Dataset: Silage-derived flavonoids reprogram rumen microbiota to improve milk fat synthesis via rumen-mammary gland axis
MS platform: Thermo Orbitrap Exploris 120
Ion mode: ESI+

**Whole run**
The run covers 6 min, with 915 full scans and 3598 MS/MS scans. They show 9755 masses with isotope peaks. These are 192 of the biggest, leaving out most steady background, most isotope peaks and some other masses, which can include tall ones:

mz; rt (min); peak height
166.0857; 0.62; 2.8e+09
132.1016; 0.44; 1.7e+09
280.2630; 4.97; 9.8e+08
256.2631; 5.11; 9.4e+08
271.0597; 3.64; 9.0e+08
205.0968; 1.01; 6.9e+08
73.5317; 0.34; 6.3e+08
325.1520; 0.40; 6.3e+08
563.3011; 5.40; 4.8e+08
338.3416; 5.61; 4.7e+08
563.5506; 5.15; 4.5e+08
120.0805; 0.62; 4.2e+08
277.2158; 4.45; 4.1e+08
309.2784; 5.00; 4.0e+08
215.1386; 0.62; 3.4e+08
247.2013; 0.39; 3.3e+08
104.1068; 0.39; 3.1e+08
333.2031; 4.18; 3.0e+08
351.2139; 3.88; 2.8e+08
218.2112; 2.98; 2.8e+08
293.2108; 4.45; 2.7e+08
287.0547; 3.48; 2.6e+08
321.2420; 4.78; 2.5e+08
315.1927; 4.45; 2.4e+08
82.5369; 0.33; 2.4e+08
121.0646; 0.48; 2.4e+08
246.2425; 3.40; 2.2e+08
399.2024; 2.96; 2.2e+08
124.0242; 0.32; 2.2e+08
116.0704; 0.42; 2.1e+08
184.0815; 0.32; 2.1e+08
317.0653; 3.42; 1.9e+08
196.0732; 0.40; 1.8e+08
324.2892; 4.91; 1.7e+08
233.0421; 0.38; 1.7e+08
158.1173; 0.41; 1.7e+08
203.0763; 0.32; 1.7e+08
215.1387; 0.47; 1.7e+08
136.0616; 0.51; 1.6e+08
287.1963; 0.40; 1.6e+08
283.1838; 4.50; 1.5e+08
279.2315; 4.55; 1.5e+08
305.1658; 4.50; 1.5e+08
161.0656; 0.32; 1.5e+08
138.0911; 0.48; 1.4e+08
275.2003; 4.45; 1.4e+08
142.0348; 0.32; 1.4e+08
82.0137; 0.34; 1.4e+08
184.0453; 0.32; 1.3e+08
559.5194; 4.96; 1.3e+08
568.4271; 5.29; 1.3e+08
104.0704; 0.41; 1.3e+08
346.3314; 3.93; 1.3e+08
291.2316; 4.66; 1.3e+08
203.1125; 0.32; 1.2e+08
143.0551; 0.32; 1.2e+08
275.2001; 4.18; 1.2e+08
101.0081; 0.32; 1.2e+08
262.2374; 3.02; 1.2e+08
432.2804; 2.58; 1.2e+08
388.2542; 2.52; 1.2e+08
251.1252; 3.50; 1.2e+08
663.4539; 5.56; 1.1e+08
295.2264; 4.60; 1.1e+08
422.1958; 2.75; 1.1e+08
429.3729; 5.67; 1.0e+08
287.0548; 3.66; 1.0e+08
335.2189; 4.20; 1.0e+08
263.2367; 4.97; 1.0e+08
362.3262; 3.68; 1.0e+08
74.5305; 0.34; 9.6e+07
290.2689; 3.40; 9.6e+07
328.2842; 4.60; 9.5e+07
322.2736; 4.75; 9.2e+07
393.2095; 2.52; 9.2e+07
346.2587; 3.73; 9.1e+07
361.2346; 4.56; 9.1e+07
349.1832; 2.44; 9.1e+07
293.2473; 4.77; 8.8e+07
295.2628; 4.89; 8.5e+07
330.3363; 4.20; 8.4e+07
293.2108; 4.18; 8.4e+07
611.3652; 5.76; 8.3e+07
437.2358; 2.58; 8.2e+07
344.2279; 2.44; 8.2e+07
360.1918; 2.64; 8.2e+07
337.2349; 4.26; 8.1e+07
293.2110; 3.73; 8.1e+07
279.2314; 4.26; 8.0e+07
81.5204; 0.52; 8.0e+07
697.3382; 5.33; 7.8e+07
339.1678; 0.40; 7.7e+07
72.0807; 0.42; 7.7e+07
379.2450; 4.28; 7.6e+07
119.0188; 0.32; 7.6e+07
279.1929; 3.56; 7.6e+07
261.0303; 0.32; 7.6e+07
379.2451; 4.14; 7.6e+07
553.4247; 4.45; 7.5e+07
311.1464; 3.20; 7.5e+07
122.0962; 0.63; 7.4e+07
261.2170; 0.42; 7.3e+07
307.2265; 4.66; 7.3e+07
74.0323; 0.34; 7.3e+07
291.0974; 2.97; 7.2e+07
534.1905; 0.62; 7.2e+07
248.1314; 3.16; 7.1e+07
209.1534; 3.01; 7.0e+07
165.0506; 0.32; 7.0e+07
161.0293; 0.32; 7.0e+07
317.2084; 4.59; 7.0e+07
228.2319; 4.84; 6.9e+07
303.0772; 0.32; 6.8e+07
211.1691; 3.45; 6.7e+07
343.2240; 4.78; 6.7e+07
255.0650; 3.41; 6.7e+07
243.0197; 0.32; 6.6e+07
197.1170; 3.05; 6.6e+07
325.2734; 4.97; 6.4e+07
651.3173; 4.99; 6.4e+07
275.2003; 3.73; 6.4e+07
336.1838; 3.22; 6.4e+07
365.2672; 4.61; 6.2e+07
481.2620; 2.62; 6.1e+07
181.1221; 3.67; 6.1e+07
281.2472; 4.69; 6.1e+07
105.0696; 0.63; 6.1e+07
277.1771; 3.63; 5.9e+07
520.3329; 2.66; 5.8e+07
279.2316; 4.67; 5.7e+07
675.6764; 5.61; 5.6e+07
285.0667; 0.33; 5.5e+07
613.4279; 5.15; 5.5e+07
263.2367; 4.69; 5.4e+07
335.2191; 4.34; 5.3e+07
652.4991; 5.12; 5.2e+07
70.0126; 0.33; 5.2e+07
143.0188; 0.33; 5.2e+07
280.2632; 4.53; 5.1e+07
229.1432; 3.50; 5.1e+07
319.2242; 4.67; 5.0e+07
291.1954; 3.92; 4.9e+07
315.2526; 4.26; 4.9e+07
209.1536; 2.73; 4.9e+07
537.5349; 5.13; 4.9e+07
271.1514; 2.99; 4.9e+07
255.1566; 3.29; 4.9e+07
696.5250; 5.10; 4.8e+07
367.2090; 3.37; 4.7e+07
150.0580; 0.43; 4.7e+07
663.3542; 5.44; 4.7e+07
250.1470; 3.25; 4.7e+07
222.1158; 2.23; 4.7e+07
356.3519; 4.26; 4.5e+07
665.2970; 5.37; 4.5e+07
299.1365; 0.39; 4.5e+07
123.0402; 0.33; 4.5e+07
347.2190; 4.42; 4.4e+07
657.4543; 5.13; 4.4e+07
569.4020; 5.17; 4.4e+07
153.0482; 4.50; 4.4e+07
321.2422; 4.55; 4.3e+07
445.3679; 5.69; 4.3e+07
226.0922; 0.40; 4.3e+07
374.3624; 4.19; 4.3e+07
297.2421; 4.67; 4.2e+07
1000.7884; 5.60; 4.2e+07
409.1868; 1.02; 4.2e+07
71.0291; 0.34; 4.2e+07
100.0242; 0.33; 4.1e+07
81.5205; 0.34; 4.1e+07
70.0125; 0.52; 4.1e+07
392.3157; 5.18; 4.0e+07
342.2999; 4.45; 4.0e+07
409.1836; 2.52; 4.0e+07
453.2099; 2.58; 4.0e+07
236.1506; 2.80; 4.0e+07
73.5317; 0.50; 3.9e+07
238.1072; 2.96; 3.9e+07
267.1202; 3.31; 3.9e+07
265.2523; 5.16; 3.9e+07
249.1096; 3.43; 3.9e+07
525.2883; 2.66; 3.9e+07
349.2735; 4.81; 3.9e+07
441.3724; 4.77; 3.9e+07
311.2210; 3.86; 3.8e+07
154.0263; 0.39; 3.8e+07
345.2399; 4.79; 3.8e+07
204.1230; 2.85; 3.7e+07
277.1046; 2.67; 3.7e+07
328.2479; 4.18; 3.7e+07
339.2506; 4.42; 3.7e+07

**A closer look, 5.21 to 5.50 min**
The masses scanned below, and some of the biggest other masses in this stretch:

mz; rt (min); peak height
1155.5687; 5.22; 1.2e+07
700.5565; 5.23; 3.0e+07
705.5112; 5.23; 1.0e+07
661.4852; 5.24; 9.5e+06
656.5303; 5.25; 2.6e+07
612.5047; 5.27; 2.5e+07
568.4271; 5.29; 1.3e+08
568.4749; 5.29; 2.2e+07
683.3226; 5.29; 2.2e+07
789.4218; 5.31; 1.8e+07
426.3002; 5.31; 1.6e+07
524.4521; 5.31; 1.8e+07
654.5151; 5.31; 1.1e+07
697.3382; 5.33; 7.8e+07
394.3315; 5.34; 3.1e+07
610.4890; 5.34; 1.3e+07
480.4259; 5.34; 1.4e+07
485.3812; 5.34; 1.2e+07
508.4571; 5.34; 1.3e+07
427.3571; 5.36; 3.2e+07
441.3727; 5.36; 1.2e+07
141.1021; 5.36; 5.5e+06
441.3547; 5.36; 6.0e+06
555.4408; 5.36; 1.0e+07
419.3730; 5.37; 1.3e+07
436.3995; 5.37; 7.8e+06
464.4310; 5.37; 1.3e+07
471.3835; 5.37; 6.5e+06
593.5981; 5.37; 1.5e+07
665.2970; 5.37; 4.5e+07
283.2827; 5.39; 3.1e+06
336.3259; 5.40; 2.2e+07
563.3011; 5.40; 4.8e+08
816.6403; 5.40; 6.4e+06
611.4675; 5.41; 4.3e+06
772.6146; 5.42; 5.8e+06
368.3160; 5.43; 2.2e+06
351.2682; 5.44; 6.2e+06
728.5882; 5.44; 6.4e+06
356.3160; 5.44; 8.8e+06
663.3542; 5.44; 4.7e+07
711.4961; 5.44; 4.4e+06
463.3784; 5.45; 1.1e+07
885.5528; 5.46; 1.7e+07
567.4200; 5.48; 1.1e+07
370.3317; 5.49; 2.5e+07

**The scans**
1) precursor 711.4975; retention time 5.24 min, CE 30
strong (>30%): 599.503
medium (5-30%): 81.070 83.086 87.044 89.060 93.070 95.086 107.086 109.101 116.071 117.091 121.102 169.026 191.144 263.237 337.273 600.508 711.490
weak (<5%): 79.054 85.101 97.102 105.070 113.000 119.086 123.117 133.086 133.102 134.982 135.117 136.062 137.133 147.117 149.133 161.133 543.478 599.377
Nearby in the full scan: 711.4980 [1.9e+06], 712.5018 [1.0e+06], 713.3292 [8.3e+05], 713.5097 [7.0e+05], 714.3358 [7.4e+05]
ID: Likely CCCCCC=CCC=CCCCCCCCC(=O)OCC(COP(=O)(O)OC)OC(=O)CCCCCCCC=CCC=CCCCCC or a close isomer (C40H71O8P, [M+H]+). Confidence 0.74.
Annotated peaks:
- 81.070: C6H9+
- 83.086: C6H11+
- 85.101: C6H13+
- 87.044: C4H7O2+
- 93.070: C7H9+
- 95.086: C7H11+
- 97.102: C7H13+
- 107.086: C8H11+
- 109.101: C8H13+
- 113.000: CH6O4P+
- 117.091: C6H13O2+
- 121.102: C9H13+
- 123.117: C9H15+
- 133.102: C10H13+
- 135.117: C10H15+
- 169.026: C4H10O5P+
- 191.144: C13H19O+
- 263.237: C18H31O+
- 337.273: C21H37O3+
- 599.503: C39H67O4+ (CH5O4P lost)
- 711.490: precursor
Chance of each structure for C40H71O8P [M+H]+:
- CCCCCC=CCC=CCCCCCCCC(=O)OCC(COP(=O)(O)OC)OC(=O)CCCCCCCC=CCC=CCCCCC 21%
- something else 79%

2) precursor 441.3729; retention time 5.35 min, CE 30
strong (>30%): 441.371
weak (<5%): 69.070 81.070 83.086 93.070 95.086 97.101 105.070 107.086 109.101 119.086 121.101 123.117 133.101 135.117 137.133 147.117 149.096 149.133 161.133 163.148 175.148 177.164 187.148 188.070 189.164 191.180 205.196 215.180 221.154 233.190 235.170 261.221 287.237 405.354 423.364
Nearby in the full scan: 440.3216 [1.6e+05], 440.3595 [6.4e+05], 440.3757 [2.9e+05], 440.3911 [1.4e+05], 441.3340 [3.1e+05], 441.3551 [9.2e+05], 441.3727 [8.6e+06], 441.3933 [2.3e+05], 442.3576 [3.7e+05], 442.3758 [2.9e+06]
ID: Neutral formula C30H48O2 ([M+H]+); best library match 11-oxo-alpha-amyrin, SMILES CC1CCC2(C)CCC3(C)C(=CC(=O)C4C5(C)CCC(O)C(C)(C)C5CCC43C)C2C1C. Class: Lipids and lipid-like molecules > Prenol lipids.
Annotated peaks:
- 69.070: C5H9+
- 81.070: C6H9+
- 83.086: C6H11+
- 93.070: C7H9+
- 95.086: C7H11+
- 107.086: C8H11+
- 109.101: C8H13+
- 119.086: C9H11+
- 121.101: C9H13+
- 123.117: C9H15+
- 133.101: C10H13+
- 135.117: C10H15+
- 137.133: C10H17+
- 147.117: C11H15+
- 149.096: C10H13O+
- 149.133: C11H17+
- 161.133: C12H17+
- 163.148: C12H19+
- 175.148: C13H19+
- 177.164: C13H21+
- 187.148: C14H19+
- 189.164: C14H21+
- 191.180: C14H23+
- 215.180: C16H23+
- 233.190: C16H25O+
- 235.170: C15H23O2+
- 287.237: C20H31O+ (C10H18O lost)
- 441.371: precursor

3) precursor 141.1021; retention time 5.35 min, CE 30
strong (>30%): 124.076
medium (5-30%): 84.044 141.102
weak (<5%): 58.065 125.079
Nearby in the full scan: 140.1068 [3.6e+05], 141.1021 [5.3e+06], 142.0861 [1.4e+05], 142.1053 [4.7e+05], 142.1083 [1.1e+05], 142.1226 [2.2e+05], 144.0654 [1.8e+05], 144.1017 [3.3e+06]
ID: Ion formula C7H13N2O+; adduct and structure open. Confidence 1.00.
Annotated peaks:
- 58.065: C3H8N+ (C4H5NO lost)
- 84.044: C4H6NO+ (C3H7N lost)
- 124.076: C7H10NO+ (NH3 lost)
- 141.102: precursor

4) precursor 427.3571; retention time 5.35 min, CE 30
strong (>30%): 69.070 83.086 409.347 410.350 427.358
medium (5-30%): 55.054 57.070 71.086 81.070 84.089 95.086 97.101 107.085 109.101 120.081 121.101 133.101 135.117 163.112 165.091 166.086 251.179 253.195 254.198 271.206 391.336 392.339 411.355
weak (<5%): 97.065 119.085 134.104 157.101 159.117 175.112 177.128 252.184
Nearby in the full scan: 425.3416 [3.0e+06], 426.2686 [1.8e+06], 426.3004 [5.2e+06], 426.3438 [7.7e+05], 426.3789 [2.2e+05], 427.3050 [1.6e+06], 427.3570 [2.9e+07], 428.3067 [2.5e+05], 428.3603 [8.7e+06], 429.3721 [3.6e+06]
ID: Ion C29H47O2+, likely [M+H]+ of C29H46O2; structure open. Confidence 0.89. Class: Steroids and steroid derivatives.
Annotated peaks:
- 55.054: C4H7+
- 57.070: C4H9+
- 69.070: C5H9+
- 71.086: C5H11+
- 81.070: C6H9+
- 83.086: C6H11+
- 95.086: C7H11+
- 97.065: C6H9O+
- 97.101: C7H13+
- 107.085: C8H11+
- 109.101: C8H13+
- 119.085: C9H11+
- 121.101: C9H13+
- 133.101: C10H13+
- 135.117: C10H15+
- 159.117: C12H15+
- 163.112: C11H15O+
- 165.091: C10H13O2+
- 175.112: C12H15O+
- 177.128: C12H17O+
- 253.195: C19H25+ (C10H22O2 lost)
- 271.206: C19H27O+ (C10H20O lost)
- 391.336: C29H43+ (2 H2O lost)
- 409.347: C29H45O+ (H2O lost)
- 427.358: precursor
Chance of each structure for C29H46O2 [M+H]+:
- 6-Hydroxystigmasta-4,22-dien-3-one, CCC(C=CC(C)C1CCC2C3CC(O)C4=CC(=O)CCC4(C)C3CCC12C)C(C)C 10%
- 7-Oxostigmasterol, CCC(C=CC(C)C1CCC2C3C(=O)C=C4CC(O)CCC4(C)C3CCC12C)C(C)C 10%
- CCC(C=CC(C)C1CCC2C3CC(=O)C4CC5OC5CC4(C)C3CCC12C)C(C)C 7%
- CCC(C=CC(C)C1CCC2C3CC=C4CC(O)CC(=O)C4(C)C3CCC12C)C(C)C 4%
- something else 69%

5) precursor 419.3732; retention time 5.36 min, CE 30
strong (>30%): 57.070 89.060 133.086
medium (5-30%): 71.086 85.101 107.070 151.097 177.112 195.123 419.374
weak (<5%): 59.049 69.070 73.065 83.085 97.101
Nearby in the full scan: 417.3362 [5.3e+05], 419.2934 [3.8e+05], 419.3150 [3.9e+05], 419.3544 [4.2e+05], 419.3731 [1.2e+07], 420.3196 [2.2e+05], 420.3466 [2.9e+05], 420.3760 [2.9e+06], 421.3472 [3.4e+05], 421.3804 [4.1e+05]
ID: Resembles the [M+H]+ spectrum of 3,6,9,12-Tetraoxatetracosan-1-ol (CCCCCCCCCCCCOCCOCCOCCOCCO, m/z 363.3105); the precursor differs by +C4H8. Formula C24H50O5, [M+H]+. Likely change: C4H8 more (longer chain). The link is tentative.
Annotated peaks:
- 57.070: C4H9+
- 69.070: C5H9+
- 71.086: C5H11+
- 73.065: C4H9O+
- 83.085: C6H11+
- 85.101: C6H13+
- 97.101: C7H13+
- 107.070: C4H11O3+
- 151.097: C6H15O4+
- 195.123: C8H19O5+
- 419.374: precursor

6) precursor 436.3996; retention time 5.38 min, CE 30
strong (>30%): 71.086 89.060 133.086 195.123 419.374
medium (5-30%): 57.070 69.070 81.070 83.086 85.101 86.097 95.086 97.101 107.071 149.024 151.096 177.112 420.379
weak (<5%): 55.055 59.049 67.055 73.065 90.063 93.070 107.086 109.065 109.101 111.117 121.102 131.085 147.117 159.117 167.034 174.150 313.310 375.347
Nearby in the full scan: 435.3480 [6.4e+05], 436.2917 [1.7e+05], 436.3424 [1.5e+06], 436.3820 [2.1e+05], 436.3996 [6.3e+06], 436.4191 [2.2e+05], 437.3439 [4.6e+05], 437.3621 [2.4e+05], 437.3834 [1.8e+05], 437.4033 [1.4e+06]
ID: Appears at about the same time as scan 5, and the two masses fit one molecule, C24H50O5, as [M+H]+ there and [M+NH4]+ here. [M+NH4]+ of C24H50O5; a weak lead is 2-[2-[2-(2-hexadecoxyethoxy)ethoxy]ethoxy]ethanol, CCCCCCCCCCCCCCCCOCCOCCOCCOCCO or something close to it. Confidence 0.52. Class: Organooxygen compounds.
Annotated peaks:
- 57.070: C4H9+
- 59.049: C3H7O+
- 69.070: C5H9+
- 71.086: C5H11+
- 81.070: C6H9+
- 83.086: C6H11+
- 85.101: C6H13+
- 95.086: C7H11+
- 97.101: C7H13+
- 107.071: C4H11O3+
- 109.101: C8H13+
- 151.096: C6H15O4+
- 195.123: C8H19O5+
- 419.374: C24H51O5+ (NH3 lost)
Chance of each structure for C24H50O5 [M+NH4]+:
- 2-[2-[2-(2-hexadecoxyethoxy)ethoxy]ethoxy]ethanol, CCCCCCCCCCCCCCCCOCCOCCOCCOCCO 43%
- something else 57%

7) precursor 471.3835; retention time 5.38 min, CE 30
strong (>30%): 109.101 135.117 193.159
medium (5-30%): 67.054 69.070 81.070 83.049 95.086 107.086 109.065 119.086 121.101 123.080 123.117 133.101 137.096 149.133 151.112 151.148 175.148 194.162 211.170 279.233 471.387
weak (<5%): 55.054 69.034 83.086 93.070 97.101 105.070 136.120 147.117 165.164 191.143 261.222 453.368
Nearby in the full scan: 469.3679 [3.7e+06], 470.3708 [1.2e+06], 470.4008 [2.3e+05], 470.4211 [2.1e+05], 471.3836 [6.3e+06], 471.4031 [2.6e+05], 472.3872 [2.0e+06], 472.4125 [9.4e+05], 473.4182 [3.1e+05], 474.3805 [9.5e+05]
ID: Tentative composition C31H51O3+. Confidence 0.53.
Annotated peaks:
- 67.054: C5H7+
- 69.070: C5H9+
- 81.070: C6H9+
- 83.049: C5H7O+
- 83.086: C6H11+
- 95.086: C7H11+
- 107.086: C8H11+
- 109.065: C7H9O+
- 109.101: C8H13+
- 119.086: C9H11+
- 121.101: C9H13+
- 123.080: C8H11O+
- 123.117: C9H15+
- 133.101: C10H13+
- 135.117: C10H15+
- 137.096: C9H13O+
- 149.133: C11H17+
- 151.112: C10H15O+
- 151.148: C11H19+
- 175.148: C13H19+
- 193.159: C13H21O+
- 211.170: C13H23O2+
- 261.222: C18H29O+
- 279.233: C18H31O2+ (C13H20O lost)
- 471.387: precursor

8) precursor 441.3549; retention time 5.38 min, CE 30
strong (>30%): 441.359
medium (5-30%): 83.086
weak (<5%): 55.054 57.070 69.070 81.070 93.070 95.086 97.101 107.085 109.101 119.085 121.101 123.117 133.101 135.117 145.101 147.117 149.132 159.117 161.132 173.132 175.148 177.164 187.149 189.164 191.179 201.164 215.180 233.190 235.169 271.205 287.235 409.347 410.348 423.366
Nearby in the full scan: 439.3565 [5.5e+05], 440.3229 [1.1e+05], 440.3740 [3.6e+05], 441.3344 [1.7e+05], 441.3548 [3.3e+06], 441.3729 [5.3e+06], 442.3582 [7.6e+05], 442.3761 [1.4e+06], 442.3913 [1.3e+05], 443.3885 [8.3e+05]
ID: Elutes with scan 6, and the two masses fit one molecule, C24H50O5, as [M+NH4]+ there and [M+Na]+ here. Without that clue: By mass alone: 173.132 C13H17+, 161.132 C12H17+, 159.117 C12H15+, 149.132 C11H17+, 147.117 C11H15+, 145.101 C11H13+, 135.117 C10H15+, 133.101 C10H13+, 123.117 C9H15+, 121.101 C9H13+, 119.085 C9H11+, 109.101 C8H13+, 107.085 C8H11+, 97.101 C7H13+, 95.086 C7H11+, 93.070 C7H9+, 83.086 C6H11+, 81.070 C6H9+, 69.070 C5H9+, 57.070 C4H9+, 55.054 C4H7+. The spectrum may be mixed.

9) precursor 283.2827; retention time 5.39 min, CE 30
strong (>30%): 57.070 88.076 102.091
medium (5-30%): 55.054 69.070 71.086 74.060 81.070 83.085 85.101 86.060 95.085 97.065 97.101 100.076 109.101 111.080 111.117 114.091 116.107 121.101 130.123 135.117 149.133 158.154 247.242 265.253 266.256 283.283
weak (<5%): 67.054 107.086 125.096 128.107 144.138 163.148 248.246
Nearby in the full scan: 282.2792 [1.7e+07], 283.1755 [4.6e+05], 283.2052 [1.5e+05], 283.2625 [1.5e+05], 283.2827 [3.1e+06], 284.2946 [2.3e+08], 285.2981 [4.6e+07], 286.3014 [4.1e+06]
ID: By mass alone: 83.085 C6H11+, 81.070 C6H9+, 74.060 C3H8NO+, 71.086 C5H11+, 69.070 C5H9+, 57.070 C4H9+, 55.054 C4H7+.

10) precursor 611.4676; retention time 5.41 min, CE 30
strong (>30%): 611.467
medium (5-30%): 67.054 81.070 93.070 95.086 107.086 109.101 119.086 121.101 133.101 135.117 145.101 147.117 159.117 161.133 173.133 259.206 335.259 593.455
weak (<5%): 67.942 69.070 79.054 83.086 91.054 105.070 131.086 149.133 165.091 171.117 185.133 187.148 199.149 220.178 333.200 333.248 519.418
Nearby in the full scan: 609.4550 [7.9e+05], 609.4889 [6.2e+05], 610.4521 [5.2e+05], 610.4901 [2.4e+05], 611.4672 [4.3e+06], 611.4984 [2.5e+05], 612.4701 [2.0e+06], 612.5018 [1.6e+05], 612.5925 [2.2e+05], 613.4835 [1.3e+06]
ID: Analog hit: DG 36:6 | [M+H]+ | delta -2.0157 | -H2. Likely C39H62O5, observed as [M+H]+. Probably two fewer hydrogens (one more ring or double bond); the site is not known. The formula is firmer than the structure.
Annotated peaks:
- 67.054: C5H7+
- 69.070: C5H9+
- 79.054: C6H7+
- 81.070: C6H9+
- 83.086: C6H11+
- 91.054: C7H7+
- 93.070: C7H9+
- 95.086: C7H11+
- 105.070: C8H9+
- 107.086: C8H11+
- 109.101: C8H13+
- 119.086: C9H11+
- 121.101: C9H13+
- 131.086: C10H11+
- 133.101: C10H13+
- 135.117: C10H15+
- 145.101: C11H13+
- 147.117: C11H15+
- 149.133: C11H17+
- 159.117: C12H15+
- 161.133: C12H17+
- 171.117: C13H15+
- 173.133: C13H17+
- 185.133: C14H17+
- 187.148: C14H19+
- 259.206: C18H27O+
- 335.259: C21H35O3+
- 611.467: precursor

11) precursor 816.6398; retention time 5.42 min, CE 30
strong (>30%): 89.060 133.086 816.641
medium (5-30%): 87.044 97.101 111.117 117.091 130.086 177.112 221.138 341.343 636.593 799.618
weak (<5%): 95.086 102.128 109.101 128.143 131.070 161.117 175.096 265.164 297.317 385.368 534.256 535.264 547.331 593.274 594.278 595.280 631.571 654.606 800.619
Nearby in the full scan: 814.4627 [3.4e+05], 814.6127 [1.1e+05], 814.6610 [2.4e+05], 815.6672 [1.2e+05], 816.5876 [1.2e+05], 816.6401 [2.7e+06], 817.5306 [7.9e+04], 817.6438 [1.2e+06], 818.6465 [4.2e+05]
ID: Ion C42H90NO13+, likely [M+NH4]+ of C42H86O13; structure open. Confidence 0.94.
Annotated peaks:
- 87.044: C4H7O2+
- 89.060: C4H9O2+
- 97.101: C7H13+
- 111.117: C8H15+
- 117.091: C6H13O2+
- 131.070: C6H11O3+
- 133.086: C6H13O3+
- 177.112: C8H17O4+
- 221.138: C10H21O5+
- 341.343: C22H45O2+
- 385.368: C24H49O3+
- 636.593: C40H78NO4+
- 816.641: precursor

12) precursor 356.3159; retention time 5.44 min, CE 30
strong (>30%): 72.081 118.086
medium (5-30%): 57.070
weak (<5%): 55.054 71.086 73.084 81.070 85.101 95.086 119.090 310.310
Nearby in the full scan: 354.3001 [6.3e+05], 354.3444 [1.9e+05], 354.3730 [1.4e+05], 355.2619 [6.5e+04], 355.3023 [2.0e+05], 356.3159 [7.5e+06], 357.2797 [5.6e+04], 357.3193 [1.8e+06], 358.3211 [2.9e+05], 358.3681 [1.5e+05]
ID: Ion C21H42NO3+, likely [M+H]+ of C21H41NO3; structure open. Confidence 0.99. Class: Carboxylic acids and derivatives.
Annotated peaks:
- 57.070: C4H9+
- 72.081: C4H10N+
- 118.086: C5H12NO2+

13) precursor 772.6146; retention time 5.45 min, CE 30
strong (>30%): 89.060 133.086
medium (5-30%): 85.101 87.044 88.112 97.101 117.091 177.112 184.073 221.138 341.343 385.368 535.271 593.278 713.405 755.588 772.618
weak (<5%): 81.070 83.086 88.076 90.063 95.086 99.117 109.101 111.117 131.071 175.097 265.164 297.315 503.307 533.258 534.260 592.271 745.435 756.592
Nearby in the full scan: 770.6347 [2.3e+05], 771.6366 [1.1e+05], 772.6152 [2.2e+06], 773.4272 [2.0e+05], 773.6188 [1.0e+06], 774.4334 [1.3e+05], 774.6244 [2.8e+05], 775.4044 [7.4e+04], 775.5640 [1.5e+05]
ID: Ion C40H86NO12+, likely [M+NH4]+ of C40H82O12; structure open. Confidence 0.96. Class: Organooxygen compounds.
Annotated peaks:
- 83.086: C6H11+
- 85.101: C6H13+
- 87.044: C4H7O2+
- 89.060: C4H9O2+
- 97.101: C7H13+
- 111.117: C8H15+
- 117.091: C6H13O2+
- 131.071: C6H11O3+
- 133.086: C6H13O3+
- 177.112: C8H17O4+
- 221.138: C10H21O5+
- 341.343: C22H45O2+
- 385.368: C24H49O3+
- 755.588: C40H83O12+ (NH3 lost)
- 772.618: precursor
Chance of each structure for C40H82O12 [M+NH4]+:
- CCCCCCCCCCCCCCCCCCOCCOCCOCCOCCOCCOCCOCCOCCOCCOCCOCCO 51%
- something else 49%

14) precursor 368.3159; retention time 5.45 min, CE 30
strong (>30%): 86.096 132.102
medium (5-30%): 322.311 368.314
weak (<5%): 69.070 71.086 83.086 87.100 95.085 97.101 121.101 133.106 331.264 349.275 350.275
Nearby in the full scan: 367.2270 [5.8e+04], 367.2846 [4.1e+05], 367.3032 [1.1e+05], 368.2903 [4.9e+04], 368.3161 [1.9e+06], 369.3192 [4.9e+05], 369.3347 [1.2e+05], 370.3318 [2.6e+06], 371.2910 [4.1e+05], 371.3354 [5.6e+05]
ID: FA 16:1 amide of leucine, C22H41NO3, [M+H]+ (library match). (N-acyl amide).
Annotated peaks:
- 83.086: C6H11+
- 86.096: C5H12N+
- 95.085: C7H11+
- 97.101: C7H13+
- 121.101: C9H13+
- 132.102: C6H14NO2+
- 322.311: C21H40NO+ (CH2O2 lost)
- 368.314: precursor

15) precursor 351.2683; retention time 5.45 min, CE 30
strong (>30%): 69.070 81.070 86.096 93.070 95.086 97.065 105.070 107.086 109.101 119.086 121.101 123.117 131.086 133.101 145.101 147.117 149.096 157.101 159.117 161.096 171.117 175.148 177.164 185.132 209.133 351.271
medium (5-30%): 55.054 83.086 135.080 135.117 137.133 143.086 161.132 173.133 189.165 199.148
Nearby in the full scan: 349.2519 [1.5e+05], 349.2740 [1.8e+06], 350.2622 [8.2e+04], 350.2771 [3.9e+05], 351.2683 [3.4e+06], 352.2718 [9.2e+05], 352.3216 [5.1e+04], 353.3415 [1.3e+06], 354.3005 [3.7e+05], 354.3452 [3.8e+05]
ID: By mass alone: 173.133 C13H17+, 171.117 C13H15+, 161.132 C12H17+, 159.117 C12H15+, 157.101 C12H13+, 149.096 C10H13O+, 147.117 C11H15+, 145.101 C11H13+, 143.086 C11H11+, 137.133 C10H17+, 135.117 C10H15+, 135.080 C9H11O+, 133.101 C10H13+, 131.086 C10H11+, 123.117 C9H15+, 121.101 C9H13+, 119.086 C9H11+, 109.101 C8H13+, 107.086 C8H11+, 105.070 C8H9+, 97.065 C6H9O+, 95.086 C7H11+, 93.070 C7H9+, 86.096 C5H12N+, 83.086 C6H11+, 81.070 C6H9+, 69.070 C5H9+, 55.054 C4H7+. Possible markers: 86.096 (leucine or isoleucine immonium).

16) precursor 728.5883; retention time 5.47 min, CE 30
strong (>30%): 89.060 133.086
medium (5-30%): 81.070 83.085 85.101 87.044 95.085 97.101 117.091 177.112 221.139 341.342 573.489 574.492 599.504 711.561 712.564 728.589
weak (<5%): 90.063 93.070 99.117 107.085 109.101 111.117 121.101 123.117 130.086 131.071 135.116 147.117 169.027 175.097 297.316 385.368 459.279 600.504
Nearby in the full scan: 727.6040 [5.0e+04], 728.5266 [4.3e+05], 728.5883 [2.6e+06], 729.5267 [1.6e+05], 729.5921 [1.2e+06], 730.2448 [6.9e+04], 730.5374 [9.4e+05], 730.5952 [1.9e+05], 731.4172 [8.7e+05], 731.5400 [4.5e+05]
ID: [M+NH4]+ of C38H78O11; a weak lead is CCCCCCCCCCCCCCCCCCOCCOCCOCCOCCOCCOCCOCCOCCOCCOCCO or something close to it. Confidence 0.51. Class: Organooxygen compounds.
Annotated peaks:
- 81.070: C6H9+
- 83.085: C6H11+
- 85.101: C6H13+
- 87.044: C4H7O2+
- 95.085: C7H11+
- 97.101: C7H13+
- 109.101: C8H13+
- 111.117: C8H15+
- 117.091: C6H13O2+
- 341.342: C22H45O2+
- 385.368: C24H49O3+
- 459.279: C20H43O11+
- 711.561: C38H79O11+ (NH3 lost)
- 728.589: precursor

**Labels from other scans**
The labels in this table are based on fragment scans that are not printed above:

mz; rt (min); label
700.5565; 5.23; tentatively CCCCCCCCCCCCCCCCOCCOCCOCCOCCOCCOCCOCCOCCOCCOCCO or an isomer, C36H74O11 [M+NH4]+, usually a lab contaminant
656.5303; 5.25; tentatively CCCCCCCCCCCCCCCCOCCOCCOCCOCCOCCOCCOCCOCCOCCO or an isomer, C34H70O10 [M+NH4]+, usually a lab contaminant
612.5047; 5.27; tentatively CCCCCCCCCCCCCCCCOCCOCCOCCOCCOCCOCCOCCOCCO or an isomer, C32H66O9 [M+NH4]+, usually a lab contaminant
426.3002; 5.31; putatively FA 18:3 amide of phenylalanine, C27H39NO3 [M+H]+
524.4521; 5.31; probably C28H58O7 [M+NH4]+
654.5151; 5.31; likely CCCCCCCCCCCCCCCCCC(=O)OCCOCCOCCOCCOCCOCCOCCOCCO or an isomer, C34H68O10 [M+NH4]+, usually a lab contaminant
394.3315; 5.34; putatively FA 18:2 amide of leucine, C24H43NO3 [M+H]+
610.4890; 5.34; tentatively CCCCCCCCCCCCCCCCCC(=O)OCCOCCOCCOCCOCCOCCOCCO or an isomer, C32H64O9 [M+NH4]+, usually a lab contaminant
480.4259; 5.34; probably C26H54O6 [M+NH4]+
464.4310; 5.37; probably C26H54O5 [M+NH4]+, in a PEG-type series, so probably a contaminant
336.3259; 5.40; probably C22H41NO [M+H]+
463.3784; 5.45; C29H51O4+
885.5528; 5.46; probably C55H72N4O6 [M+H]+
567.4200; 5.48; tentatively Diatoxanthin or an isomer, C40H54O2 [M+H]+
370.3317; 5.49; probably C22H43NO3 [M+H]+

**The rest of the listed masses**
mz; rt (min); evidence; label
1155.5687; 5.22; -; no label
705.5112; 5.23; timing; probably [M+Na]+ of the molecule that gives 700.5565 (C36H74O11), usually a lab contaminant
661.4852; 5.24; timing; probably [M+Na]+ of the molecule that gives 656.5303 (tentatively CCCCCCCCCCCCCCCCOCCOCCOCCOCCOCCOCCOCCOCCOCCO or an isomer), usually a lab contaminant
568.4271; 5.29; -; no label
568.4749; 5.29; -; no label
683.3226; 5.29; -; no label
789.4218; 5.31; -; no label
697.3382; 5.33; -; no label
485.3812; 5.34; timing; probably [M+Na]+ of the molecule that gives 480.4259 (C26H54O6)
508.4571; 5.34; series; likely a PEG-type polymer or detergent, in a series with steps of C2H4O
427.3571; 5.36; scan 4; probably C29H46O2 [M+H]+
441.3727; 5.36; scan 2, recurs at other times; putatively 11-oxo-alpha-amyrin, C30H48O2 [M+H]+ (perhaps background, or a peak's tail)
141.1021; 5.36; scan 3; C7H13N2O+
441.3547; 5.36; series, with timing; probably [M+Na]+ of the molecule that gives 436.3995 (C24H50O5), usually a lab contaminant
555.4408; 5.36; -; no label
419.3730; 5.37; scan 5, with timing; probably [M+H]+ of the molecule that gives 436.3995 (C24H50O5), usually a lab contaminant
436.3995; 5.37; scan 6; tentatively 2-[2-[2-(2-hexadecoxyethoxy)ethoxy]ethoxy]ethanol or an isomer, C24H50O5 [M+NH4]+, usually a lab contaminant
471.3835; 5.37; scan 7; tentatively C31H51O3+
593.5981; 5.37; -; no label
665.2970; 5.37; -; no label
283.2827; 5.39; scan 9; no label
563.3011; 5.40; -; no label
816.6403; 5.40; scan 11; probably C42H86O13 [M+NH4]+, in a PEG-type series, so probably a contaminant
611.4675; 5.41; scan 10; probably C39H62O5 [M+H]+
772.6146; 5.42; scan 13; probably C40H82O12 [M+NH4]+, in a PEG-type series, so probably a contaminant
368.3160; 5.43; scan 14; putatively FA 16:1 amide of leucine, C22H41NO3 [M+H]+
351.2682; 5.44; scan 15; no label
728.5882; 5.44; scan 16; tentatively CCCCCCCCCCCCCCCCCCOCCOCCOCCOCCOCCOCCOCCOCCOCCOCCO or an isomer, C38H78O11 [M+NH4]+, usually a lab contaminant
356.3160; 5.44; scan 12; probably C21H41NO3 [M+H]+
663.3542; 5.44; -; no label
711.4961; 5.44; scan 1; likely CCCCCC=CCC=CCCCCCCCC(=O)OCC(COP(=O)(O)OC)OC(=O)CCCCCCCC=CCC=CCCCCC or an isomer, C40H71O8P [M+H]+

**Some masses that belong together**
- At 5.23 min, 2 masses probably come from one molecule, tentatively CCCCCCCCCCCCCCCCOCCOCCOCCOCCOCCOCCOCCOCCOCCOCCO or an isomer (C36H74O11), usually a lab contaminant: 700.5565 [M+NH4]+ and 705.5112 [M+Na]+.
- At 5.25 min, 2 masses probably come from one molecule, tentatively CCCCCCCCCCCCCCCCOCCOCCOCCOCCOCCOCCOCCOCCOCCO or an isomer (C34H70O10), usually a lab contaminant: 656.5303 [M+NH4]+ and 661.4852 [M+Na]+.
- At 5.34 min, 2 masses probably come from one molecule, C26H54O6: 480.4259 [M+NH4]+ and 485.3812 [M+Na]+.
- At 5.37 min, 3 masses probably come from one molecule, tentatively 2-[2-[2-(2-hexadecoxyethoxy)ethoxy]ethoxy]ethanol or an isomer (C24H50O5), usually a lab contaminant: 436.3995 [M+NH4]+, 419.3730 [M+H]+ and 441.3547 [M+Na]+.